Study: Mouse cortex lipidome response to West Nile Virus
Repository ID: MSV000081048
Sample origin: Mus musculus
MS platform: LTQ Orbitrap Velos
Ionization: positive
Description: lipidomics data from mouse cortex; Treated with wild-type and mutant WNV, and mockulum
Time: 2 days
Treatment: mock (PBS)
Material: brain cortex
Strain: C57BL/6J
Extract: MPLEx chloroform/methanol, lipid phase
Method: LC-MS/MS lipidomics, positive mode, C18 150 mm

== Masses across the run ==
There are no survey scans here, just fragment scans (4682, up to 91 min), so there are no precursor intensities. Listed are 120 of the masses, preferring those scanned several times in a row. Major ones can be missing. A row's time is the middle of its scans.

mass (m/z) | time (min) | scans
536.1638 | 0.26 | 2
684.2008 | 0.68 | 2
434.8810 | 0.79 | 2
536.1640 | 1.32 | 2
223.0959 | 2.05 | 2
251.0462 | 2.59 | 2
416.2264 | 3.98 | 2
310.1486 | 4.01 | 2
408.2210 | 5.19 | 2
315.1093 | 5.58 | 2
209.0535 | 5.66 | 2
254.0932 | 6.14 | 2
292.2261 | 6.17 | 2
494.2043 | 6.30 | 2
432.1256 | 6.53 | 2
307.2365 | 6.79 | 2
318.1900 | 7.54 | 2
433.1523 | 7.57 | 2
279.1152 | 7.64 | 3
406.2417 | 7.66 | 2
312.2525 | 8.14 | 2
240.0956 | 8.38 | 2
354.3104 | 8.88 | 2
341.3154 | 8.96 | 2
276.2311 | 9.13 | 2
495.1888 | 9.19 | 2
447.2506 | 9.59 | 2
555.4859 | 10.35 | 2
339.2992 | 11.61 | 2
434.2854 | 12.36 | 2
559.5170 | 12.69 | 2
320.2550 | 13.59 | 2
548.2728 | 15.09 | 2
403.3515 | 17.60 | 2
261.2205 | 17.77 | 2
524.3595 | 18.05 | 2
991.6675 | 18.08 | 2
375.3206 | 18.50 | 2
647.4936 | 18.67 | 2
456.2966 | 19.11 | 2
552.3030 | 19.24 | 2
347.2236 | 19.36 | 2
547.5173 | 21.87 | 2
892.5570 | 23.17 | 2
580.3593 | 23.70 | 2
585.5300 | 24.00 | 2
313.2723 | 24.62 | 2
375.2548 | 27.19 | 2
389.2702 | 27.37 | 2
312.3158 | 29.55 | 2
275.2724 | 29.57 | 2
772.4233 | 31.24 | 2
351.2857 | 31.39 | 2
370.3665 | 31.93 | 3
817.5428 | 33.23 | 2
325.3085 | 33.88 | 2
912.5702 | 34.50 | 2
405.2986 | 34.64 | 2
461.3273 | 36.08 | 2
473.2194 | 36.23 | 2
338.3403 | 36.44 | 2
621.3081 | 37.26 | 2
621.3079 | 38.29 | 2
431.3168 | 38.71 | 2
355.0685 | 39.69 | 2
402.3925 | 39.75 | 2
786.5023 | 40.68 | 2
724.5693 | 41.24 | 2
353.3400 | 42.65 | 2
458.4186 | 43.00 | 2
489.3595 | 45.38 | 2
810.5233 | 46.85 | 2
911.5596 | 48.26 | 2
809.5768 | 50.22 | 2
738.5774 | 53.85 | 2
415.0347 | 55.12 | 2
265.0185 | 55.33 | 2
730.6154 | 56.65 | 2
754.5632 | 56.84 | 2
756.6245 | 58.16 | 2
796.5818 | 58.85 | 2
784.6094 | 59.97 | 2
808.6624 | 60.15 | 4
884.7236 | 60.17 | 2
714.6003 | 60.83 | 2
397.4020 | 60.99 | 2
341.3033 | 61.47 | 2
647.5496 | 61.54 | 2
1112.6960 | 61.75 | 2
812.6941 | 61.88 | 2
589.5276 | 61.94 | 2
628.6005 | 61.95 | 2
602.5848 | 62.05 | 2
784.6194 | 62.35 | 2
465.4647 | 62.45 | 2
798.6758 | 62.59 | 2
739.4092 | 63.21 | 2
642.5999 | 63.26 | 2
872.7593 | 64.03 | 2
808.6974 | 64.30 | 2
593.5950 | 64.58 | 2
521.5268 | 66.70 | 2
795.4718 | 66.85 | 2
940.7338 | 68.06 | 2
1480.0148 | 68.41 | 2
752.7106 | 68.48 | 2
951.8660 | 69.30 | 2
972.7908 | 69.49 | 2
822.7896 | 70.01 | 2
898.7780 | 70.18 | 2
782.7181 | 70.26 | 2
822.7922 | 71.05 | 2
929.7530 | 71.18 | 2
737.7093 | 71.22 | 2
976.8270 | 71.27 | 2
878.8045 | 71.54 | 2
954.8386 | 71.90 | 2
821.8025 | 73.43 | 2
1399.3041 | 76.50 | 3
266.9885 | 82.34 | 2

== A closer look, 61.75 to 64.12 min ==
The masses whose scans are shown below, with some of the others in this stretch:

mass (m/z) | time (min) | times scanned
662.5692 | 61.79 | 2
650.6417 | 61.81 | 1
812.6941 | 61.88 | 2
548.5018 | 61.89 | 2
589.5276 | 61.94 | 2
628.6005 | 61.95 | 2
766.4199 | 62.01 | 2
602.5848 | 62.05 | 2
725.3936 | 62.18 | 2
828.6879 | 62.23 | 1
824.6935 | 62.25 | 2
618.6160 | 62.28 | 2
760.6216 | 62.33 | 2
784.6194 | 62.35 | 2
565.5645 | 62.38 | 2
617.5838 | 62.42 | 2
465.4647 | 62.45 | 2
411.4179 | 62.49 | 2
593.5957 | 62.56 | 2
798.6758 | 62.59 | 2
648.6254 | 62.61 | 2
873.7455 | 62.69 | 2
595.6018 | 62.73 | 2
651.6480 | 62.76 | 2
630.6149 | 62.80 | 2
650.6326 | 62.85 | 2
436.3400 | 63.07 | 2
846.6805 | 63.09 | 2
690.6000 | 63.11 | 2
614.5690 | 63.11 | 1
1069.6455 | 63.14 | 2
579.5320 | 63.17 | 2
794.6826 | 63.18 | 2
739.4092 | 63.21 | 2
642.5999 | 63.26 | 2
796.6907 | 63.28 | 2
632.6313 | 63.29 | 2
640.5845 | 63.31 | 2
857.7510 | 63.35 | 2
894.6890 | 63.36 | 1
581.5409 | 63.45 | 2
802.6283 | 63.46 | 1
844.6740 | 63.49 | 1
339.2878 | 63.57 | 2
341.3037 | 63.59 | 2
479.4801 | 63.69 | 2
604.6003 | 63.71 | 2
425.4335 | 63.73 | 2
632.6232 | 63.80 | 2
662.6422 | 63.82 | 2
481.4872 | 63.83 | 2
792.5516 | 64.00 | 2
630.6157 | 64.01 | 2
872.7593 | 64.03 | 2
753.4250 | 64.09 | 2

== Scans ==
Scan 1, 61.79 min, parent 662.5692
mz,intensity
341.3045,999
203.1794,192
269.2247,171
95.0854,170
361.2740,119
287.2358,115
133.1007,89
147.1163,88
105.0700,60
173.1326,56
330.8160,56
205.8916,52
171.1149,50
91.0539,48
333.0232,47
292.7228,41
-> Tentative: DG 18:0_20:4 (C41H72O5, [M+NH4]+). (diacylglycerol).
Peaks:
  m/z 95.0854 C7H11+
  m/z 105.0700 C8H9+
  m/z 133.1007 C10H13+
  m/z 147.1163 C11H15+
  m/z 203.1794 C15H23+
  m/z 287.2358 C20H31O+
  m/z 341.3045 C21H41O3+
  m/z 361.2740 C23H37O3+

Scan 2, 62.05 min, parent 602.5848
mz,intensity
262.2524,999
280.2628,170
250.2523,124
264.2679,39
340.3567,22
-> The ion is C40H76NO2+. Class: Fatty Acyls.
Peaks:
  m/z 250.2523 C17H32N+
  m/z 262.2524 C18H32N+
  m/z 280.2628 C18H34NO+

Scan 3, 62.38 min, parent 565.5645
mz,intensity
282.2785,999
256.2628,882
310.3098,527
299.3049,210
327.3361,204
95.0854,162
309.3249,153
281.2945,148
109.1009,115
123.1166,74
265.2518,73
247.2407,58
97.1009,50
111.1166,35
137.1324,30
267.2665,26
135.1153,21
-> C36H73N2O2+; most likely C36H72N2O2 as [M+H]+. No structure assigned. Class: Fatty Acyls.
Possible structures for C36H72N2O2 [M+H]+ (probability):
  CCCCCCCCCCCCCCCCCC(=O)NC(C)NC(=O)CCCCCCCCCCCCCCC (in silico) (17%)
  N-[1-(hexadecanoylamino)butyl]hexadecanamide, CCCCCCCCCCCCCCCC(=O)NC(CCC)NC(=O)CCCCCCCCCCCCCCC (5%)
  none of these (78%)
Peaks:
  m/z 95.0854 C7H11+
  m/z 97.1009 C7H13+
  m/z 109.1009 C8H13+
  m/z 123.1166 C9H15+
  m/z 247.2407 C18H31+
  m/z 256.2628 C16H34NO+
  m/z 265.2518 C18H33O+
  m/z 281.2945 C18H37N2+
  m/z 282.2785 C18H36NO+
  m/z 299.3049 C18H39N2O+
  m/z 309.3249 C20H41N2+
  m/z 310.3098 C20H40NO+
  m/z 327.3361 C20H43N2O+

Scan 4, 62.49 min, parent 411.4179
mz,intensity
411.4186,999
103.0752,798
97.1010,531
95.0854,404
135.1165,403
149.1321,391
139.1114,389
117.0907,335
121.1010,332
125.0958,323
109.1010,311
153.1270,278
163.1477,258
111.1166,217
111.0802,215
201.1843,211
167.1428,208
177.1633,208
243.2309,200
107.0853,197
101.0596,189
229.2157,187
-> The ion is C27H55O2+. Class: Fatty Acyls.
Peaks:
  m/z 95.0854 C7H11+
  m/z 97.1010 C7H13+
  m/z 101.0596 C5H9O2+
  m/z 103.0752 C5H11O2+
  m/z 107.0853 C8H11+
  m/z 109.1010 C8H13+
  m/z 111.0802 C7H11O+
  m/z 111.1166 C8H15+
  m/z 117.0907 C6H13O2+
  m/z 121.1010 C9H13+
  m/z 125.0958 C8H13O+
  m/z 135.1165 C10H15+
  m/z 139.1114 C9H15O+
  m/z 149.1321 C11H17+
  m/z 153.1270 C10H17O+
  m/z 163.1477 C12H19+
  m/z 167.1428 C11H19O+
  m/z 177.1633 C13H21+
  m/z 201.1843 C12H25O2+
  m/z 229.2157 C14H29O2+ loss of C13H26
  m/z 243.2309 C15H31O2+ loss of C12H24
  m/z 411.4186 C27H55O2+ (precursor)

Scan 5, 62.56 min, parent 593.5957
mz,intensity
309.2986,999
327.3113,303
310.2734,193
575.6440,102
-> The ion is C38H77N2O2+. A better scan would help confirm this. Some main peaks are unassigned, so the spectrum may be mixed.

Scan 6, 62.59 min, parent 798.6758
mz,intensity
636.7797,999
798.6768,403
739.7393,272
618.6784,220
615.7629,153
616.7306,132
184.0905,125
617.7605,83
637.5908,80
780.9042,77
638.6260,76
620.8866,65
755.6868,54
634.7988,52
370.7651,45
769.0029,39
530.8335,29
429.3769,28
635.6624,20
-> Ion formula probably C47H92NO8+. A better scan would help confirm this. Some main peaks are unassigned, so the spectrum may be mixed.

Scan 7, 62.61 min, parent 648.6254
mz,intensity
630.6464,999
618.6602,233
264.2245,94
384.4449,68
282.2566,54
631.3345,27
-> The ion is C42H82NO3+. A better scan would help confirm this. Some main peaks are unassigned, so the spectrum may be mixed.

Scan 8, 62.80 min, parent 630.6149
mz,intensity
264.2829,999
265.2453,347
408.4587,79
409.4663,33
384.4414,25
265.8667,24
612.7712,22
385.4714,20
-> Ion formula probably C42H80NO2+. A better scan would help confirm this.

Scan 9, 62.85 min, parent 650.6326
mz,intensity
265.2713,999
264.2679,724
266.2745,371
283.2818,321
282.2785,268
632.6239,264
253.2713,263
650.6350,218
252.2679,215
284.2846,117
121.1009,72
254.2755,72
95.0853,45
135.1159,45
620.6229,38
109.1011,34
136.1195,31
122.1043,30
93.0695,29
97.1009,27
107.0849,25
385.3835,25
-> Ion formula probably C42H82NO3+. The selected precursor is its M+2 isotope peak.

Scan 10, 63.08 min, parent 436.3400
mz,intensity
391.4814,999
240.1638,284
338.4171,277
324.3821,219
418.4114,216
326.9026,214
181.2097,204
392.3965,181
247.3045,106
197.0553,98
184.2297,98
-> Ion formula probably C26H46NO4+. A better scan would help confirm this.

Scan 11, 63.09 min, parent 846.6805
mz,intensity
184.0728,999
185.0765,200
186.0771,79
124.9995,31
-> A weak lead: PC 40:1, C48H94NO8P, [M+H]+. The selected precursor is its M+2 isotope peak.

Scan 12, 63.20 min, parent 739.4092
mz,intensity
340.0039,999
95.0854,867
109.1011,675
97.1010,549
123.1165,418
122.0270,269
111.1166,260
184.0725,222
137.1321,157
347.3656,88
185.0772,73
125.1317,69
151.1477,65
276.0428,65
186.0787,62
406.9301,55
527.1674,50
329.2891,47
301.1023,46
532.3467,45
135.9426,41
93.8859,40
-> Fragments with one fitting formula: 151.1477 C11H19+, 137.1321 C10H17+, 125.1317 C9H17+, 123.1165 C9H15+, 111.1166 C8H15+, 109.1011 C8H13+, 97.1010 C7H13+, 95.0854 C7H11+.

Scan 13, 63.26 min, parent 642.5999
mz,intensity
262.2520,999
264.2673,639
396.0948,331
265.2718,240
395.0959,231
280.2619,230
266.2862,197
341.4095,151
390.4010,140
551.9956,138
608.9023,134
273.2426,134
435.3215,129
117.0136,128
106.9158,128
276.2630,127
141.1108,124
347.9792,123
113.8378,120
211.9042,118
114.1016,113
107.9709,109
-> Ion formula probably C39H80NO5+. A better scan would help confirm this.

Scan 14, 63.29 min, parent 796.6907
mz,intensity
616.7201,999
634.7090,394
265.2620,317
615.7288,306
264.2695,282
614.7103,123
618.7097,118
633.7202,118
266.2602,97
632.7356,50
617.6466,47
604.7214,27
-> Ion formula probably C48H92NO7+. The selected precursor is its M+2 isotope peak.

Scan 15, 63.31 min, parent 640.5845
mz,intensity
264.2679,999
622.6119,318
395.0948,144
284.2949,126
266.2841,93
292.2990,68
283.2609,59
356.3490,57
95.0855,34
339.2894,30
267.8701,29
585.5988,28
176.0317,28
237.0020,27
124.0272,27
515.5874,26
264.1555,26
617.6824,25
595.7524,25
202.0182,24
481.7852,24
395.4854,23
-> Ion formula probably C39H78NO5+. A better scan would help confirm this.
Peaks:
  m/z 264.2679 C18H34N+
  m/z 266.2841 C18H36N+
  m/z 284.2949 C18H38NO+
  m/z 292.2990 C20H38N+

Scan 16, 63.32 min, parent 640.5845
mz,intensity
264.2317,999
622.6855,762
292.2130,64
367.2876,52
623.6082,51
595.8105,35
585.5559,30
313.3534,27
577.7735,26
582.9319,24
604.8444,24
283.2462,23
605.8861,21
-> Ion formula probably C39H78NO5+.
Peaks:
  m/z 264.2317 C17H30NO+

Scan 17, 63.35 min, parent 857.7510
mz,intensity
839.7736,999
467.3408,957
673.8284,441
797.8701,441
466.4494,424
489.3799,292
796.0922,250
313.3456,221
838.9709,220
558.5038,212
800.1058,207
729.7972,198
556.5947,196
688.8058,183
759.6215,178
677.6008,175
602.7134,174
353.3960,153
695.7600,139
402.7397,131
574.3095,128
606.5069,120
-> Ion formula probably C50H101N2O8+. A better scan would help confirm this.

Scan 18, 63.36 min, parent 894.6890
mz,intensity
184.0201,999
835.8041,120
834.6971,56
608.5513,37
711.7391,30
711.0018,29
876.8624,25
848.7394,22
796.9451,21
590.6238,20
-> Ion formula probably C52H97NO8P+. A better scan would help confirm this.

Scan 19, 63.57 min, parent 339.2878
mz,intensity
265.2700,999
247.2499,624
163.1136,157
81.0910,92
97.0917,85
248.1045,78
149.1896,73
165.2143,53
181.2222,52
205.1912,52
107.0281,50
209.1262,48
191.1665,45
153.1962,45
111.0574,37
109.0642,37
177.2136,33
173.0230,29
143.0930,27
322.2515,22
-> The ion is C21H39O3+. A better scan would help confirm this.

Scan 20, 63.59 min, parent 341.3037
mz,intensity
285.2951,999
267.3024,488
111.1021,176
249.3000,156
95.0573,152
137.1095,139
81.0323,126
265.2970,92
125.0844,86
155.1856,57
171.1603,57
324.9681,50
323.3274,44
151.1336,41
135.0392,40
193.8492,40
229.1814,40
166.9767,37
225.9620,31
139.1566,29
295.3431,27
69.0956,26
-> The ion is C21H41O3+. A better scan would help confirm this.

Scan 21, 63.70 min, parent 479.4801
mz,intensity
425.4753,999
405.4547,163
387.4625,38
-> Ion formula probably C32H63O2+. A better scan would help confirm this.

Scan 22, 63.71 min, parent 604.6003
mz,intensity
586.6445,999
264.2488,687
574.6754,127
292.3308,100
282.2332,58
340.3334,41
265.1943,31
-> The ion is C40H78NO2+. A better scan would help confirm this. Some main peaks are unassigned, so the spectrum may be mixed.

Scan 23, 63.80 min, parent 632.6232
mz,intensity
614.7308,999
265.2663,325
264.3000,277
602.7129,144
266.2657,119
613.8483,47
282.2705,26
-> Ion formula probably C42H80NO2+. The selected precursor is its M+2 isotope peak.

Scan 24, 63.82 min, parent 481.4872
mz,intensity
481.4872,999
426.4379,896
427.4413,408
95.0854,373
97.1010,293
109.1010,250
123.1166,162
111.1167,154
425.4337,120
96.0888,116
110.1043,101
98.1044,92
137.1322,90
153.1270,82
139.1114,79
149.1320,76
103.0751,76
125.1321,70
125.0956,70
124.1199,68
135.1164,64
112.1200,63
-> Fragments with one fitting formula: 153.1270 C10H17O+, 149.1320 C11H17+, 139.1114 C9H15O+, 137.1322 C10H17+, 135.1164 C10H15+, 125.1321 C9H17+, 125.0956 C8H13O+, 123.1166 C9H15+, 111.1167 C8H15+, 109.1010 C8H13+, 103.0751 C5H11O2+, 97.1010 C7H13+, 95.0854 C7H11+.

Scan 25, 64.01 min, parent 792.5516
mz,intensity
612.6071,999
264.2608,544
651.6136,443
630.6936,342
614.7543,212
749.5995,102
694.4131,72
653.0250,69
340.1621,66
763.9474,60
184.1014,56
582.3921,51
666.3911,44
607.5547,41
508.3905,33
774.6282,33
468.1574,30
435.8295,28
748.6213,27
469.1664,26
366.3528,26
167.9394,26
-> The ion is C45H79NO8P+. A better scan would help confirm this.

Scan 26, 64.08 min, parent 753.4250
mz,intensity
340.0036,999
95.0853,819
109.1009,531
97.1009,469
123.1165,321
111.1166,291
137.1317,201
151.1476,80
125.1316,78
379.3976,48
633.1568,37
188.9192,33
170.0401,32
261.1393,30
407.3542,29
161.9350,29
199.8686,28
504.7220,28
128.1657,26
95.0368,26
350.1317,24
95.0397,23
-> Fragments with one fitting formula: 151.1476 C11H19+, 137.1317 C10H17+, 125.1316 C9H17+, 123.1165 C9H15+, 111.1166 C8H15+, 109.1009 C8H13+, 97.1009 C7H13+, 95.0853 C7H11+.

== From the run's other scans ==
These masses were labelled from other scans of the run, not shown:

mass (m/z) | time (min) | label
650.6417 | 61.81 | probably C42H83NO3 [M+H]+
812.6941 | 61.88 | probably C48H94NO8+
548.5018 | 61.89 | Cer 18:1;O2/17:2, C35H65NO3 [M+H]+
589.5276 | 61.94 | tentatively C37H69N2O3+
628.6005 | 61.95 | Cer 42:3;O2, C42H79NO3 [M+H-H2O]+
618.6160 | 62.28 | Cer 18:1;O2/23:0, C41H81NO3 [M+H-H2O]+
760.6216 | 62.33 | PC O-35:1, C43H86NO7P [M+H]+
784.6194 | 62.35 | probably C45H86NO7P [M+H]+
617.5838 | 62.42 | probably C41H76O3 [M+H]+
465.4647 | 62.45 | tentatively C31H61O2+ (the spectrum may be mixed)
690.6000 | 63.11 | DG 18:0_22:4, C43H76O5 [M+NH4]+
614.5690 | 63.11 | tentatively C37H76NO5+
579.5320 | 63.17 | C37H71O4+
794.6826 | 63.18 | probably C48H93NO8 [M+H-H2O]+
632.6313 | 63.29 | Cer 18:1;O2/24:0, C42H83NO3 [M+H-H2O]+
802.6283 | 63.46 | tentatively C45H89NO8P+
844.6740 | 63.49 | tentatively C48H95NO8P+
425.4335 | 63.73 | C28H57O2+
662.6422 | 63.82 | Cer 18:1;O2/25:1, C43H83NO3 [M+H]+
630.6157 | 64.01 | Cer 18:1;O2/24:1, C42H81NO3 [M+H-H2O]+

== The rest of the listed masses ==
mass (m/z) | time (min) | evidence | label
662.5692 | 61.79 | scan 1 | tentatively DG 18:0_20:4 or an isomer, C41H72O5 [M+NH4]+
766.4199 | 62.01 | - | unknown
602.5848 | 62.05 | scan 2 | C40H76NO2+
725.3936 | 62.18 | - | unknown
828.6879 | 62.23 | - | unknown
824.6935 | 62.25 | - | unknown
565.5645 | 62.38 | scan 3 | probably C36H72N2O2 [M+H]+
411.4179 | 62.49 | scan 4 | C27H55O2+
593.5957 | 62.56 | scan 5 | probably C38H77N2O2+ (the spectrum may be mixed)
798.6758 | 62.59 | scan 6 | tentatively C47H92NO8+ (the spectrum may be mixed)
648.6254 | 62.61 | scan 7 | probably C42H82NO3+ (the spectrum may be mixed)
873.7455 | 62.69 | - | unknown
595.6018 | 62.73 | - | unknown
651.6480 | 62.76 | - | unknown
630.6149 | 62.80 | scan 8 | tentatively C42H80NO2+
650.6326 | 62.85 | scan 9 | perhaps an isotope peak of C42H82NO3+
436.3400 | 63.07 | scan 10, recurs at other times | tentatively C26H46NO4+ (perhaps background, or a peak's tail)
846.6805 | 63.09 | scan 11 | perhaps an isotope peak of C48H95NO8P+
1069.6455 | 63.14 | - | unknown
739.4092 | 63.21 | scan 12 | unknown
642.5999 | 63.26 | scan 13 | tentatively C39H80NO5+
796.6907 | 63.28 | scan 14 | perhaps an isotope peak of C48H92NO7+
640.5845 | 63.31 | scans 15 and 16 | tentatively C39H78NO5+
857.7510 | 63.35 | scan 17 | tentatively C50H101N2O8+
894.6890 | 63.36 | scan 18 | tentatively C52H97NO8P+
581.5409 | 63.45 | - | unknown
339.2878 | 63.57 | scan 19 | probably C21H39O3+
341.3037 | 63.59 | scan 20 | probably C21H41O3+
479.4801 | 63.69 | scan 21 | tentatively C32H63O2+
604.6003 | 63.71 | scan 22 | probably C40H78NO2+ (the spectrum may be mixed)
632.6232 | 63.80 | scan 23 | perhaps an isotope peak of C42H80NO2+
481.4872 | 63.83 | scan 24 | unknown
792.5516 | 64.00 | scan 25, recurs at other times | probably C45H79NO8P+ (perhaps background, or a peak's tail)
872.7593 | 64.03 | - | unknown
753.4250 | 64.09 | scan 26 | unknown